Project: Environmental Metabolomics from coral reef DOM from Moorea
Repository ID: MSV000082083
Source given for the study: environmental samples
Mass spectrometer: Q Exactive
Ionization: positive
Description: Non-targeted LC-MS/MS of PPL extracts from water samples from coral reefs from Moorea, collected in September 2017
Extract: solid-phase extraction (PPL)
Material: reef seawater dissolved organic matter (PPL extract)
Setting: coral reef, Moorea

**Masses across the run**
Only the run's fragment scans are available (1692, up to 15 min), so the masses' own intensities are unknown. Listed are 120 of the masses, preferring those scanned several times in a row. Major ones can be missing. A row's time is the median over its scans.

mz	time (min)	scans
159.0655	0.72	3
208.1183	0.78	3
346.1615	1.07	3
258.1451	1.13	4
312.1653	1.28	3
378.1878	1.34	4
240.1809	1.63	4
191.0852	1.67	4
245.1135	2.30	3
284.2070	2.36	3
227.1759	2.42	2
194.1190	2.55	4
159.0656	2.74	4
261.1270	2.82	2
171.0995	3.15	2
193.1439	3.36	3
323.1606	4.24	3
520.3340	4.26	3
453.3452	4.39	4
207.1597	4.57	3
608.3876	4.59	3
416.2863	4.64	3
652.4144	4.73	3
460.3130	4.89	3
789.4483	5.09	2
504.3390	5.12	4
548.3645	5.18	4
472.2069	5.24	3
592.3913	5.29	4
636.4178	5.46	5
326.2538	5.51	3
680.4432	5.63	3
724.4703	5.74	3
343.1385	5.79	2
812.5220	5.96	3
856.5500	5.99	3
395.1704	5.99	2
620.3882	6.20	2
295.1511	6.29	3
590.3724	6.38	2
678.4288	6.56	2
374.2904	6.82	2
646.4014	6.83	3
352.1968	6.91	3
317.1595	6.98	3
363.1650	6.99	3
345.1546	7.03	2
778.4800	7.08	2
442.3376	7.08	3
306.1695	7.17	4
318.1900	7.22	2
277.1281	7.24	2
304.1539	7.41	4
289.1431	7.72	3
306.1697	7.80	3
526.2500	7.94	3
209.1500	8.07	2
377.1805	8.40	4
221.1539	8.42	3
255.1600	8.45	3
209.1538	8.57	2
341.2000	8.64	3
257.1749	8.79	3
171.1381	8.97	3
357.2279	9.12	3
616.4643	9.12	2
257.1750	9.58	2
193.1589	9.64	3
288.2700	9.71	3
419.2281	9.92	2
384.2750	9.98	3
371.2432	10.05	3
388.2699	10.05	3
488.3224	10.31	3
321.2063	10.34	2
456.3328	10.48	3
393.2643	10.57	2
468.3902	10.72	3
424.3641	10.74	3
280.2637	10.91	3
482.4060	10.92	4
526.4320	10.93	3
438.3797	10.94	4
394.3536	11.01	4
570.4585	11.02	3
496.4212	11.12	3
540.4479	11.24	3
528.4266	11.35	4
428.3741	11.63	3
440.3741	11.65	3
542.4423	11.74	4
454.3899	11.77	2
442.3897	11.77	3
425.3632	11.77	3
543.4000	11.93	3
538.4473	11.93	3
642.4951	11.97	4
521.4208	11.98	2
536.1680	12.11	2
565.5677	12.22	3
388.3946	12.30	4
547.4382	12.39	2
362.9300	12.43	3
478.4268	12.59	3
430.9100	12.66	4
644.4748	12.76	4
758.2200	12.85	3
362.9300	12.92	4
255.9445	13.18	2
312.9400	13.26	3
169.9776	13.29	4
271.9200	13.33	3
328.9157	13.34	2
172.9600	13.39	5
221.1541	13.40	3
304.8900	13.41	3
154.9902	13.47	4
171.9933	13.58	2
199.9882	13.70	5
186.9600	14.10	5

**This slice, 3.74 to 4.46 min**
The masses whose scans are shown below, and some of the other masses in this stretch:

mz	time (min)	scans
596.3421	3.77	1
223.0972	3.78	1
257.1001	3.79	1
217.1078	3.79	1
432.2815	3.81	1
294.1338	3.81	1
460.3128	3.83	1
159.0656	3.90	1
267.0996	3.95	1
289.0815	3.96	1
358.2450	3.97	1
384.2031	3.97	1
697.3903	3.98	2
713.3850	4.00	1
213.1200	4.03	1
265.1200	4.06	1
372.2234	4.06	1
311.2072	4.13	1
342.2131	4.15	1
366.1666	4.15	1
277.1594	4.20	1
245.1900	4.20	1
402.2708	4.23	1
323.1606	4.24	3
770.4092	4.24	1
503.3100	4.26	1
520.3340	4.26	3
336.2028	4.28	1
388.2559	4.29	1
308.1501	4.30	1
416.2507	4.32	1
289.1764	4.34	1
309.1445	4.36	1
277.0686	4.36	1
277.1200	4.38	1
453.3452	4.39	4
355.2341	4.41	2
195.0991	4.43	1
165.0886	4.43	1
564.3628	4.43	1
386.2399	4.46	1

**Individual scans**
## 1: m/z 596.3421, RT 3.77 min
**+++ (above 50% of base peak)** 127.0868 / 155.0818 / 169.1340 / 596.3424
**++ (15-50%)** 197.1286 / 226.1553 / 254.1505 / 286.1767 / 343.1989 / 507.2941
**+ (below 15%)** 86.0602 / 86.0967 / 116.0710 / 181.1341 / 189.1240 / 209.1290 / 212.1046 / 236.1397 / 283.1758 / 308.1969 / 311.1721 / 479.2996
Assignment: C27H46N7O8+; most likely C27H45N7O8 as [M+H]+. No structure assigned.
Fragment ions:
  596.3424 precursor
  507.2941 C24H39N6O6+ loss of C3H7NO2
  479.2996 C23H39N6O5+
  343.1989 C15H27N4O5+
  254.1505 C12H20N3O3+
  236.1397 C12H18N3O2+
  226.1553 C11H20N3O2+
  209.1290 C11H17N2O2+
  197.1286 C10H17N2O2+
  189.1240 C8H17N2O3+
  181.1341 C10H17N2O+
  169.1340 C9H17N2O+
  155.0818 C7H11N2O2+
  127.0868 C6H11N2O+
  86.0602 C4H8NO+

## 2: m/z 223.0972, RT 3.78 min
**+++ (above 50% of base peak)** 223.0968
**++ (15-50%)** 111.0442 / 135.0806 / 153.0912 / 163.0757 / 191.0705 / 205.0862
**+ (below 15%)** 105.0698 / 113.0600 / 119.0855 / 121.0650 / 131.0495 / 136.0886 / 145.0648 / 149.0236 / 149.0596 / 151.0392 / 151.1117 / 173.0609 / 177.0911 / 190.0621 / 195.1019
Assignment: C12H15O4+; most likely C12H14O4 as [M+H]+. No structure assigned.
Fragment ions:
  223.0968 precursor
  205.0862 C12H13O3+ loss of H2O
  195.1019 C11H15O3+ loss of CO
  191.0705 C11H11O3+ loss of CH4O
  177.0911 C11H13O2+ loss of CH2O2
  173.0609 C11H9O2+
  163.0757 C10H11O2+ loss of C2H4O2
  153.0912 C9H13O2+ loss of C3H2O2
  151.1117 C10H15O+ loss of C2O3
  151.0392 C8H7O3+ loss of C4H8O
  149.0596 C9H9O2+ loss of C3H6O2
  149.0236 C8H5O3+ loss of C4H10O
  145.0648 C10H9O+ loss of C2H6O3
  136.0886 C9H12O+•
  135.0806 C9H11O+ loss of C3H4O3
  131.0495 C9H7O+ loss of C3H8O3
  121.0650 C8H9O+
  119.0855 C9H11+
  113.0600 C6H9O2+
  111.0442 C6H7O2+
  105.0698 C8H9+

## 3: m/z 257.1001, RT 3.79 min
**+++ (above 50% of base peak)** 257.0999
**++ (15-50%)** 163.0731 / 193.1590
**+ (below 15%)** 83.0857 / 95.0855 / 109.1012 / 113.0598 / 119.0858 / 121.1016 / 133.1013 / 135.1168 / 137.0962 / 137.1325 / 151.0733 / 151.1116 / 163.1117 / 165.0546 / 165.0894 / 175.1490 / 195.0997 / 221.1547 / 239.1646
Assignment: C10H18NaO6+; most likely C10H18O6 as [M+Na]+. No structure assigned. Another ion of the same compound would help confirm this.
Fragment ions:
  257.0999 precursor
  195.0997 C9H16NaO3+ loss of CH2O3
  165.0894 C8H14NaO2+ loss of C2H4O4
  165.0546 C9H9O3+
  163.0731 C8H12NaO2+ loss of C2H6O4
  151.0733 C7H12NaO2+
  137.0962 C9H13O+
  121.1016 C9H13+
  119.0858 C9H11+
  113.0598 C6H9O2+
  109.1012 C8H13+
  95.0855 C7H11+
  83.0857 C6H11+

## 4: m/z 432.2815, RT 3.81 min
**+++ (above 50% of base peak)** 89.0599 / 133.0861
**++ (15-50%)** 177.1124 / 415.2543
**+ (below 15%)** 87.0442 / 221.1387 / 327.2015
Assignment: [M+NH4]+ of C18H38O10, probably Nonaethylene glycol, OCCOCCOCCOCCOCCOCCOCCOCCOCCO.
Fragment ions:
  415.2543 C18H39O10+ loss of NH3
  177.1124 C8H17O4+ (*CCOCCOCCOCCO)
  133.0861 C6H13O3+ (*CCOCCOCCO)
  89.0599 C4H9O2+ (*CCOCCO)
  87.0442 C4H7O2+
Candidates for C18H38O10 [M+NH4]+, with the chance of each:
  Nonaethylene glycol, OCCOCCOCCOCCOCCOCCOCCOCCOCCO 0.88
  none of these 0.12

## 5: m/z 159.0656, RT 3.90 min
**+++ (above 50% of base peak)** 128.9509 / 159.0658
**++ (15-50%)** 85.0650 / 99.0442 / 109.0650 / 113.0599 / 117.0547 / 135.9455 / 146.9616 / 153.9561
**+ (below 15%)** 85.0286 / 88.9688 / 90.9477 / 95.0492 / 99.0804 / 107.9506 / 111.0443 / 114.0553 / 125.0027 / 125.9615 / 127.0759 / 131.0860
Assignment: C7H11O4+; most likely C7H10O4 as [M+H]+. No structure assigned.

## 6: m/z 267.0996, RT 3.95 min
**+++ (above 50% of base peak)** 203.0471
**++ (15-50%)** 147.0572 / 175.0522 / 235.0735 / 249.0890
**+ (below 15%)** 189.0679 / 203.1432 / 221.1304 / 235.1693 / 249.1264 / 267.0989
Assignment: Precursor loses H2O to 249.0890, CH4O to 235.0735. Ranked ion formulas (unconfirmed): C10H20O6P+, score 0.78; C15H16NaO3+, score 0.13. If right, neutral C10H19O6P, [M+H]+. If C10H20O6P+: fragment formulas: 249.0890 C10H18O5P+, 235.0735 C9H16O5P+, 203.0471 C8H12O4P+, 189.0679 C8H14O3P+, 175.0522 C7H12O3P+. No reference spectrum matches.

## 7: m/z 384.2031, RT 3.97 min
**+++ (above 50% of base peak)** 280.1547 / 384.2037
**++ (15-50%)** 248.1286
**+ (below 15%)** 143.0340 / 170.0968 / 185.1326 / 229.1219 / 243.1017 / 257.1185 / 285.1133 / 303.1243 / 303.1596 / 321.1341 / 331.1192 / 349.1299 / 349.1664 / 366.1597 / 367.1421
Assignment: Fragments with one fitting formula: 170.0968 C12H12N+. Ranked ion formulas (unconfirmed): C19H30NO7+, score 0.39. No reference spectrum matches.

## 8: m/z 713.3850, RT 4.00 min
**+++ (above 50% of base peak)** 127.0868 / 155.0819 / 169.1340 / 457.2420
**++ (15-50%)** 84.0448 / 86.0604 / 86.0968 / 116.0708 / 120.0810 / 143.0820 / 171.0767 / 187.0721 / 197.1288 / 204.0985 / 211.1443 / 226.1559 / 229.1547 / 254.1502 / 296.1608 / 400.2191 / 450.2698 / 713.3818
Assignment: Fragments with one fitting formula: 120.0810 C8H10N+, 116.0708 C5H10NO2+, 86.0968 C5H12N+, 86.0604 C4H8NO+, 84.0448 C4H6NO+. Commonly read as 120.0810 (phenylalanine immonium), 86.0968 (leucine or isoleucine immonium), 84.0448 (glutamate or glutamine fragment), though other structures fit. No confident formula. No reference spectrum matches.

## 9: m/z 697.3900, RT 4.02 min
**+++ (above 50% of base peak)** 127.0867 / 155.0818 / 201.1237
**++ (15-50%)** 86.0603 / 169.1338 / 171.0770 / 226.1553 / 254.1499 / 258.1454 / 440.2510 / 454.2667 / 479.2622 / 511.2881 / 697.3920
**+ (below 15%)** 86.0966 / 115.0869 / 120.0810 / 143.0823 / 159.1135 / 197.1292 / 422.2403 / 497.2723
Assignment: Fragments with one fitting formula: 120.0810 C8H10N+, 115.0869 C5H11N2O+, 86.0966 C5H12N+, 86.0603 C4H8NO+. No confident formula. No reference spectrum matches.

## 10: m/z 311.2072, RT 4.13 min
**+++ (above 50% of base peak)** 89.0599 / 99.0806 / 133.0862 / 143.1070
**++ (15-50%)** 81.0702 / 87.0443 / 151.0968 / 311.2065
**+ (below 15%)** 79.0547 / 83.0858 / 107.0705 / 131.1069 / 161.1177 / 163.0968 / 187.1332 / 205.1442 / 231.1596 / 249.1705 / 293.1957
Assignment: C14H31O7+; most likely C14H30O7 as [M+H]+. No structure assigned.
Fragment ions:
  311.2065 precursor
  293.1957 C14H29O6+ loss of H2O
  161.1177 C8H17O3+
  151.0968 C6H15O4+
  143.1070 C8H15O2+
  133.0862 C6H13O3+
  131.1069 C7H15O2+
  107.0705 C4H11O3+
  99.0806 C6H11O+
  89.0599 C4H9O2+
  87.0443 C4H7O2+
  83.0858 C6H11+
  81.0702 C6H9+

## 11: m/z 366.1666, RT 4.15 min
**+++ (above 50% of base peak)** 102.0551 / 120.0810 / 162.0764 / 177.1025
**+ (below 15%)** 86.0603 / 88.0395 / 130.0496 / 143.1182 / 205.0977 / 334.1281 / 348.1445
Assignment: C17H24N3O6+; most likely C17H23N3O6 as [M+H]+. No structure assigned.
Fragment ions:
  205.0977 C11H13N2O2+
  177.1025 C10H13N2O+
  162.0764 C6H12NO4+
  120.0810 C8H10N+
  102.0551 C4H8NO2+
  88.0395 C3H6NO2+

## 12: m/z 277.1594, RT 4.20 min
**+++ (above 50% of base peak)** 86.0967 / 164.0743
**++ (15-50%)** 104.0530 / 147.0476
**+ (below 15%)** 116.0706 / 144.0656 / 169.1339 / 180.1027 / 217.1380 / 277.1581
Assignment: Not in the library, but it fragments like Leu-met (CSCCC(NC(=O)C(N)CC(C)C)C(=O)O) offset by +14.0157 = +CH2. Likely C12H24N2O3S, observed as [M+H]+. The link is tentative.
Fragment ions:
  277.1581 precursor
  169.1339 C9H17N2O+
  164.0743 C6H14NO2S+
  147.0476 C6H11O2S+
  144.0656 C6H10NO3+
  116.0706 C5H10NO2+
  104.0530 C4H10NS+
  86.0967 C5H12N+

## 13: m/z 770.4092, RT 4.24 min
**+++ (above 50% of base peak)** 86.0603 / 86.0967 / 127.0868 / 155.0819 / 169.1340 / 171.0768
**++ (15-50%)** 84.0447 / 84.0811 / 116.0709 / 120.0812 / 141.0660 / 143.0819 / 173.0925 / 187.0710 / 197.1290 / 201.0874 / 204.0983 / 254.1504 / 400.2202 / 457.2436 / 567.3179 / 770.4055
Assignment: Fragments with one fitting formula: 141.0660 C6H9N2O2+, 120.0812 C8H10N+, 116.0709 C5H10NO2+, 86.0967 C5H12N+, 86.0603 C4H8NO+, 84.0811 C5H10N+, 84.0447 C4H6NO+. Commonly read as 120.0812 (phenylalanine immonium), 86.0967 (leucine or isoleucine immonium), 84.0811 (lysine or pipecolate immonium), though other structures fit. No confident formula. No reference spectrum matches.

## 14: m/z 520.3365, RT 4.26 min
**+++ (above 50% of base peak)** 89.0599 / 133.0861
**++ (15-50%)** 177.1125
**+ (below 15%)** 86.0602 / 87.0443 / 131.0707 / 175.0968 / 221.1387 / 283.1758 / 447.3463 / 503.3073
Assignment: Level 2: undecaethylene glycol | C22H46O12 | [M+NH4]+ | OCCOCCOCCOCCOCCOCCOCCOCCOCCOCCOCCO.
Fragment ions:
  503.3073 C22H47O12+ loss of NH3
  221.1387 C10H21O5+ (*CCOCCOCCOCCOCCO)
  177.1125 C8H17O4+ (*CCOCCOCCOCCO)
  175.0968 C8H15O4+
  133.0861 C6H13O3+ (*CCOCCOCCO)
  131.0707 C6H11O3+
  89.0599 C4H9O2+ (*CCOCCO)
  87.0443 C4H7O2+

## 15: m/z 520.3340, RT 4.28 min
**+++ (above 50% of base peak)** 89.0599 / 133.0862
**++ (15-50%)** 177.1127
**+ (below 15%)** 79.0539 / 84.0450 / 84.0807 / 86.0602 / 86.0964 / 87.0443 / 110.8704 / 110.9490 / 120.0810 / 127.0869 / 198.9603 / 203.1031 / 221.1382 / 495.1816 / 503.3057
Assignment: Ion formula C22H50NO12+; adduct and structure open. Likely class: Organooxygen compounds.
Fragment ions:
  503.3057 C22H47O12+ loss of NH3
  177.1127 C8H17O4+
  133.0862 C6H13O3+
  89.0599 C4H9O2+
  87.0443 C4H7O2+

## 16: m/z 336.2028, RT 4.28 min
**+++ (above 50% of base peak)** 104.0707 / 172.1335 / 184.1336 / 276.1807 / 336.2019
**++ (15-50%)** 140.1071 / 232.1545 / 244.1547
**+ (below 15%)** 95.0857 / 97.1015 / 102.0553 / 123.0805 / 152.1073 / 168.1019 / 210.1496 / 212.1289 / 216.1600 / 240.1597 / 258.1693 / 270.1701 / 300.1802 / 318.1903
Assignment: C15H30NO7+; most likely C15H29NO7 as [M+H]+. No structure assigned. Likely class: Carboxylic acids and derivatives.
Fragment ions:
  336.2019 precursor
  318.1903 C15H28NO6+ loss of H2O
  276.1807 C13H26NO5+ loss of C2H4O2
  270.1701 C14H24NO4+
  258.1693 C13H24NO4+ loss of C2H6O3
  244.1547 C12H22NO4+ loss of C3H8O3
  240.1597 C13H22NO3+
  232.1545 C11H22NO4+
  216.1600 C11H22NO3+
  210.1496 C12H20NO2+
  184.1336 C10H18NO2+
  172.1335 C9H18NO2+
  168.1019 C9H14NO2+
  152.1073 C9H14NO+
  140.1071 C8H14NO+
  104.0707 C4H10NO2+
  102.0553 C4H8NO2+
  97.1015 C7H13+
  95.0857 C7H11+
Candidates for C15H29NO7 [M+H]+, with the chance of each:
  COC(=O)CCCCCCC(NCC(O)C(O)CO)C(=O)OC (in silico) 0.16
  none of these 0.84

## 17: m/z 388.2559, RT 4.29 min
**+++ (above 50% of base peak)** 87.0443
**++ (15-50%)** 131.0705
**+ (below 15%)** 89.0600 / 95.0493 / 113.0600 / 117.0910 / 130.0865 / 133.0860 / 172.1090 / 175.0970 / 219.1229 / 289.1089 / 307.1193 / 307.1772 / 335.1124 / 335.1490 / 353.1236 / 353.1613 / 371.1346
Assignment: [M+NH4]+ of C16H34O9; best candidate, uncertain: Octaethylene glycol, OCCOCCOCCOCCOCCOCCOCCOCCO.
Fragment ions:
  307.1772 C14H27O7+
  175.0970 C8H15O4+
  131.0705 C6H11O3+
  117.0910 C6H13O2+
  113.0600 C6H9O2+
  89.0600 C4H9O2+
  87.0443 C4H7O2+
Candidates for C16H34O9 [M+NH4]+, with the chance of each:
  Octaethylene glycol, OCCOCCOCCOCCOCCOCCOCCOCCO 0.55
  none of these 0.45

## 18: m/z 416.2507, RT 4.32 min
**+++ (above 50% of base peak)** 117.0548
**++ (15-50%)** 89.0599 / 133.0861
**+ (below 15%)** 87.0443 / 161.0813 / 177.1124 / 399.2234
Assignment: [M+NH4]+ of C17H34O10; a weak lead is COC(=O)COCCOCCOCCOCCOCCOCCOCCO or something close to it.
Fragment ions:
  399.2234 C17H35O10+ loss of NH3
  177.1124 C8H17O4+
  161.0813 C7H13O4+
  133.0861 C6H13O3+
  117.0548 C5H9O3+
  89.0599 C4H9O2+
Candidates for C17H34O10 [M+NH4]+, with the chance of each:
  COC(=O)COCCOCCOCCOCCOCCOCCOCCO 0.38
  none of these 0.62

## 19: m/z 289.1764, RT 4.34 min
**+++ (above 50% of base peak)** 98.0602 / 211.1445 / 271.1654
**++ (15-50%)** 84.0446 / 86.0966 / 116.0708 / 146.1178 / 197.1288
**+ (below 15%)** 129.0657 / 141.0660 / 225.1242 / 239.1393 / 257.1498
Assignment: C13H25N2O5+; most likely C13H24N2O5 as [M+H]+. No structure assigned.
Fragment ions:
  271.1654 C13H23N2O4+ loss of H2O
  257.1498 C12H21N2O4+ loss of CH4O
  239.1393 C12H19N2O3+
  225.1242 C11H17N2O3+
  211.1445 C11H19N2O2+ loss of C2H6O3
  197.1288 C10H17N2O2+ loss of C3H8O3
  146.1178 C7H16NO2+
  116.0708 C5H10NO2+
  98.0602 C5H8NO+
  86.0966 C5H12N+
  84.0446 C4H6NO+
Candidates for C13H24N2O5 [M+H]+, with the chance of each:
  COC(=O)CCC(N)C(=O)NC(CC(C)C)C(=O)OC (in silico) 0.13
  none of these 0.87

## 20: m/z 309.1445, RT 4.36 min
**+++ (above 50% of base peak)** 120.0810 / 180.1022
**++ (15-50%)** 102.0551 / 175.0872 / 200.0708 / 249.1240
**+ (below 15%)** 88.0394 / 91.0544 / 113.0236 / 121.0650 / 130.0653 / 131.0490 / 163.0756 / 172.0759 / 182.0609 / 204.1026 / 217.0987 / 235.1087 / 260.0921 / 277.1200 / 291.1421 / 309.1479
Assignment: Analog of 3-amino-4-((1-methoxy-1-oxo-3-phenylpropan-2-yl)amino)-2-oxobutanoic acid (COC(=O)C(Cc1ccccc1)NCC(N)C(=O)C(=O)O); mass difference +14.0157, +CH2. That gives C15H20N2O5 ([M+H]+). Most simply one more CH2 (methylated form or homolog), position undetermined.
Fragment ions:
  309.1479 precursor
  277.1200 C14H17N2O4+ loss of CH4O
  260.0921 C14H14NO4+
  249.1240 C13H17N2O3+ loss of C2H4O2
  235.1087 C12H15N2O3+ loss of C3H6O2
  217.0987 C12H13N2O2+ loss of C3H8O3
  204.1026 C12H14NO2+
  200.0708 C12H10NO2+
  182.0609 C12H8NO+
  180.1022 C10H14NO2+
  175.0872 C10H11N2O+
  172.0759 C11H10NO+
  163.0756 C10H11O2+
  131.0490 C9H7O+
  130.0653 C9H8N+
  121.0650 C8H9O+
  120.0810 C8H10N+
  102.0551 C4H8NO2+
  91.0544 C7H7+
  88.0394 C3H6NO2+

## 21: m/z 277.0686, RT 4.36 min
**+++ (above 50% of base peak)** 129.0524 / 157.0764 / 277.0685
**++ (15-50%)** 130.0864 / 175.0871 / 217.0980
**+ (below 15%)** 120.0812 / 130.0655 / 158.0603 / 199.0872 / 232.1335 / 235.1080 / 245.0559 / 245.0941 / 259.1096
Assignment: Reads as calcium adduct ion (CaC12H17N2OS+).

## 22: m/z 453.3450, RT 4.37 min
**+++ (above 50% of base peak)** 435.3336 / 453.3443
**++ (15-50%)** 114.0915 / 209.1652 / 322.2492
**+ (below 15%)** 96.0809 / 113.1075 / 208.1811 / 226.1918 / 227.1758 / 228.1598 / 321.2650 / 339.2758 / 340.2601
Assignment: Ion formula C24H45N4O4+; adduct and structure open.
Fragment ions:
  453.3443 precursor
  435.3336 C24H43N4O3+ loss of H2O
  340.2601 C18H34N3O3+
  339.2758 C18H35N4O2+
  322.2492 C18H32N3O2+
  228.1598 C12H22NO3+
  227.1758 C12H23N2O2+
  226.1918 C12H24N3O+
  209.1652 C12H21N2O+
  114.0915 C6H12NO+
  113.1075 C6H13N2+
  96.0809 C6H10N+

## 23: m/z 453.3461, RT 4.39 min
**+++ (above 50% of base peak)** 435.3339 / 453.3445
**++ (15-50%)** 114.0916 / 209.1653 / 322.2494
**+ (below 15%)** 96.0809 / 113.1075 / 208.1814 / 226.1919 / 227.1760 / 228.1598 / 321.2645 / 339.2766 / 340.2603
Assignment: Ion formula C24H45N4O4+; adduct and structure open. Likely class: Lactams.
Fragment ions:
  453.3445 precursor
  435.3339 C24H43N4O3+ loss of H2O
  340.2603 C18H34N3O3+
  339.2766 C18H35N4O2+
  322.2494 C18H32N3O2+
  321.2645 C18H33N4O+
  228.1598 C12H22NO3+
  227.1760 C12H23N2O2+
  226.1919 C12H24N3O+
  209.1653 C12H21N2O+
  114.0916 C6H12NO+
  113.1075 C6H13N2+
  96.0809 C6H10N+

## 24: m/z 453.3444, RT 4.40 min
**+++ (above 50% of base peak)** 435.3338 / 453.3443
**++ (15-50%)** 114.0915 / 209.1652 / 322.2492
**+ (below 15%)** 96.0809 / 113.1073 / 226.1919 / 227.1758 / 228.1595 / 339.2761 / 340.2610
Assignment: Ion formula C24H45N4O4+; adduct and structure open.
Fragment ions:
  453.3443 precursor
  435.3338 C24H43N4O3+ loss of H2O
  340.2610 C18H34N3O3+
  339.2761 C18H35N4O2+
  322.2492 C18H32N3O2+
  228.1595 C12H22NO3+
  227.1758 C12H23N2O2+
  226.1919 C12H24N3O+
  209.1652 C12H21N2O+
  114.0915 C6H12NO+
  113.1073 C6H13N2+
  96.0809 C6H10N+

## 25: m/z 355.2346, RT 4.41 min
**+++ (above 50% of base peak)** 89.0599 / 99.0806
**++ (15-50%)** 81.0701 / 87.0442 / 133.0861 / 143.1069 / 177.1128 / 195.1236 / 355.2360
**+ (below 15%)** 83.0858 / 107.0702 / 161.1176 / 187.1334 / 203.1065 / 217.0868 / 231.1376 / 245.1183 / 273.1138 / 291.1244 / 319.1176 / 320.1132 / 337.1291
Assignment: C16H35O8+; most likely C16H34O8 as [M+H]+. No structure assigned.
Fragment ions:
  355.2360 precursor
  195.1236 C8H19O5+
  187.1334 C10H19O3+
  177.1128 C8H17O4+
  143.1069 C8H15O2+
  133.0861 C6H13O3+
  107.0702 C4H11O3+
  99.0806 C6H11O+
  89.0599 C4H9O2+
  87.0442 C4H7O2+
  81.0701 C6H9+

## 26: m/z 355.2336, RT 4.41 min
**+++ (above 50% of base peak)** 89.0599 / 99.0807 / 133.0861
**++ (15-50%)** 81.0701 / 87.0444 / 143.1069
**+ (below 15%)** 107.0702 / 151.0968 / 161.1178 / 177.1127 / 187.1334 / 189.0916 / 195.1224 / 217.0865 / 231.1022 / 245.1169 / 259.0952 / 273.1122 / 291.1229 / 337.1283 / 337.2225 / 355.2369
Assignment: C16H35O8+; most likely C16H34O8 as [M+H]+. No structure assigned.
Fragment ions:
  355.2369 precursor
  337.2225 C16H33O7+ loss of H2O
  195.1224 C8H19O5+
  187.1334 C10H19O3+
  177.1127 C8H17O4+
  151.0968 C6H15O4+
  143.1069 C8H15O2+
  133.0861 C6H13O3+
  107.0702 C4H11O3+
  99.0807 C6H11O+
  89.0599 C4H9O2+
  87.0444 C4H7O2+
  81.0701 C6H9+

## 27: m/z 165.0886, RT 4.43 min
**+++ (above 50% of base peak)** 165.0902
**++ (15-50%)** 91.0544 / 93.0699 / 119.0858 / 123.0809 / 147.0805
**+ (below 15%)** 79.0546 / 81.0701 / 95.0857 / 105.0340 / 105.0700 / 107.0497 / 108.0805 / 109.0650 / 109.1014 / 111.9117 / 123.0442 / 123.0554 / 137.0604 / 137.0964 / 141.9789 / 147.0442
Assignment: Fragments with one fitting formula: 109.1014 C8H13+, 108.0805 C7H10N+, 107.0497 C7H7O+, 95.0857 C7H11+, 93.0699 C7H9+, 91.0544 C7H7+, 81.0701 C6H9+. Commonly read as 91.0544 (benzyl or tropylium), though other structures fit. No confident formula. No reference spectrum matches.

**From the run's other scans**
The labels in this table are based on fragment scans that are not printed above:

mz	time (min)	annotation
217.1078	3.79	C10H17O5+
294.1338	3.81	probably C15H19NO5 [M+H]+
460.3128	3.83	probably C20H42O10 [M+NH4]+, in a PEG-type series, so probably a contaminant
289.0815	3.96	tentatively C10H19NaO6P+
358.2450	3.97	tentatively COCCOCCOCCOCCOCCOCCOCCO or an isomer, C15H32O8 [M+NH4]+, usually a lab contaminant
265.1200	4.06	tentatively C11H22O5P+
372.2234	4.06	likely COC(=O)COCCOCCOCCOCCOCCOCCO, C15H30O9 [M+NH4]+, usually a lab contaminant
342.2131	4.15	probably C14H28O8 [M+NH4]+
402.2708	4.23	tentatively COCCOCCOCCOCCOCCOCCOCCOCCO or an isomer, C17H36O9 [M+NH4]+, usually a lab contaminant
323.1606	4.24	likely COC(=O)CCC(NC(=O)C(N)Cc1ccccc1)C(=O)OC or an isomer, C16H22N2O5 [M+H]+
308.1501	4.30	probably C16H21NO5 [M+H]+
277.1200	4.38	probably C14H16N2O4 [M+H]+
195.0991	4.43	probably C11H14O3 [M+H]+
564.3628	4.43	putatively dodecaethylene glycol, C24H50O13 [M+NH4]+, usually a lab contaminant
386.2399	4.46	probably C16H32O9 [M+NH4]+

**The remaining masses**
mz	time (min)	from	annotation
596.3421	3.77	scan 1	probably C27H45N7O8 [M+H]+
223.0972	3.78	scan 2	probably C12H14O4 [M+H]+
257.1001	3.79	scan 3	probably C10H18O6 [M+Na]+
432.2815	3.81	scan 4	likely Nonaethylene glycol, C18H38O10 [M+NH4]+, usually a lab contaminant
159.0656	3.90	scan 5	probably C7H10O4 [M+H]+
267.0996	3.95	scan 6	unassigned
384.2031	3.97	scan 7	unassigned
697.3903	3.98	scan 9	unassigned
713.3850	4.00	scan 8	unassigned
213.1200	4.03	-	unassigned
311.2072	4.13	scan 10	probably C14H30O7 [M+H]+, in a PEG-type series, so probably a contaminant
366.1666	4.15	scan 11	probably C17H23N3O6 [M+H]+
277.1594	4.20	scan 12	probably C12H24N2O3S [M+H]+
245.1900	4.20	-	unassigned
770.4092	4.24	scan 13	unassigned
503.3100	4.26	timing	probably [M+H]+ of the molecule that gives 520.3340 (putatively undecaethylene glycol), usually a lab contaminant
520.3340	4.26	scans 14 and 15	putatively undecaethylene glycol, C22H46O12 [M+NH4]+, usually a lab contaminant
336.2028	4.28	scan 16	probably C15H29NO7 [M+H]+
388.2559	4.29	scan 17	tentatively Octaethylene glycol, C16H34O9 [M+NH4]+, usually a lab contaminant
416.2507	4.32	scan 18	tentatively COC(=O)COCCOCCOCCOCCOCCOCCOCCO or an isomer, C17H34O10 [M+NH4]+, usually a lab contaminant
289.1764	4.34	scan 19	probably C13H24N2O5 [M+H]+
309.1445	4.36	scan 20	probably C15H20N2O5 [M+H]+
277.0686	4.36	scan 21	probably a calcium adduct ion
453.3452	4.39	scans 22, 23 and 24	C24H45N4O4+
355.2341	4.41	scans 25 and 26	probably C16H34O8 [M+H]+, in a PEG-type series, so probably a contaminant
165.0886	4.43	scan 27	unassigned

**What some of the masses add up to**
- At 4.26 min, 2 masses probably come from one molecule, putatively undecaethylene glycol (C22H46O12), usually a lab contaminant: 520.3340 [M+NH4]+ and 503.3100 [M+H]+.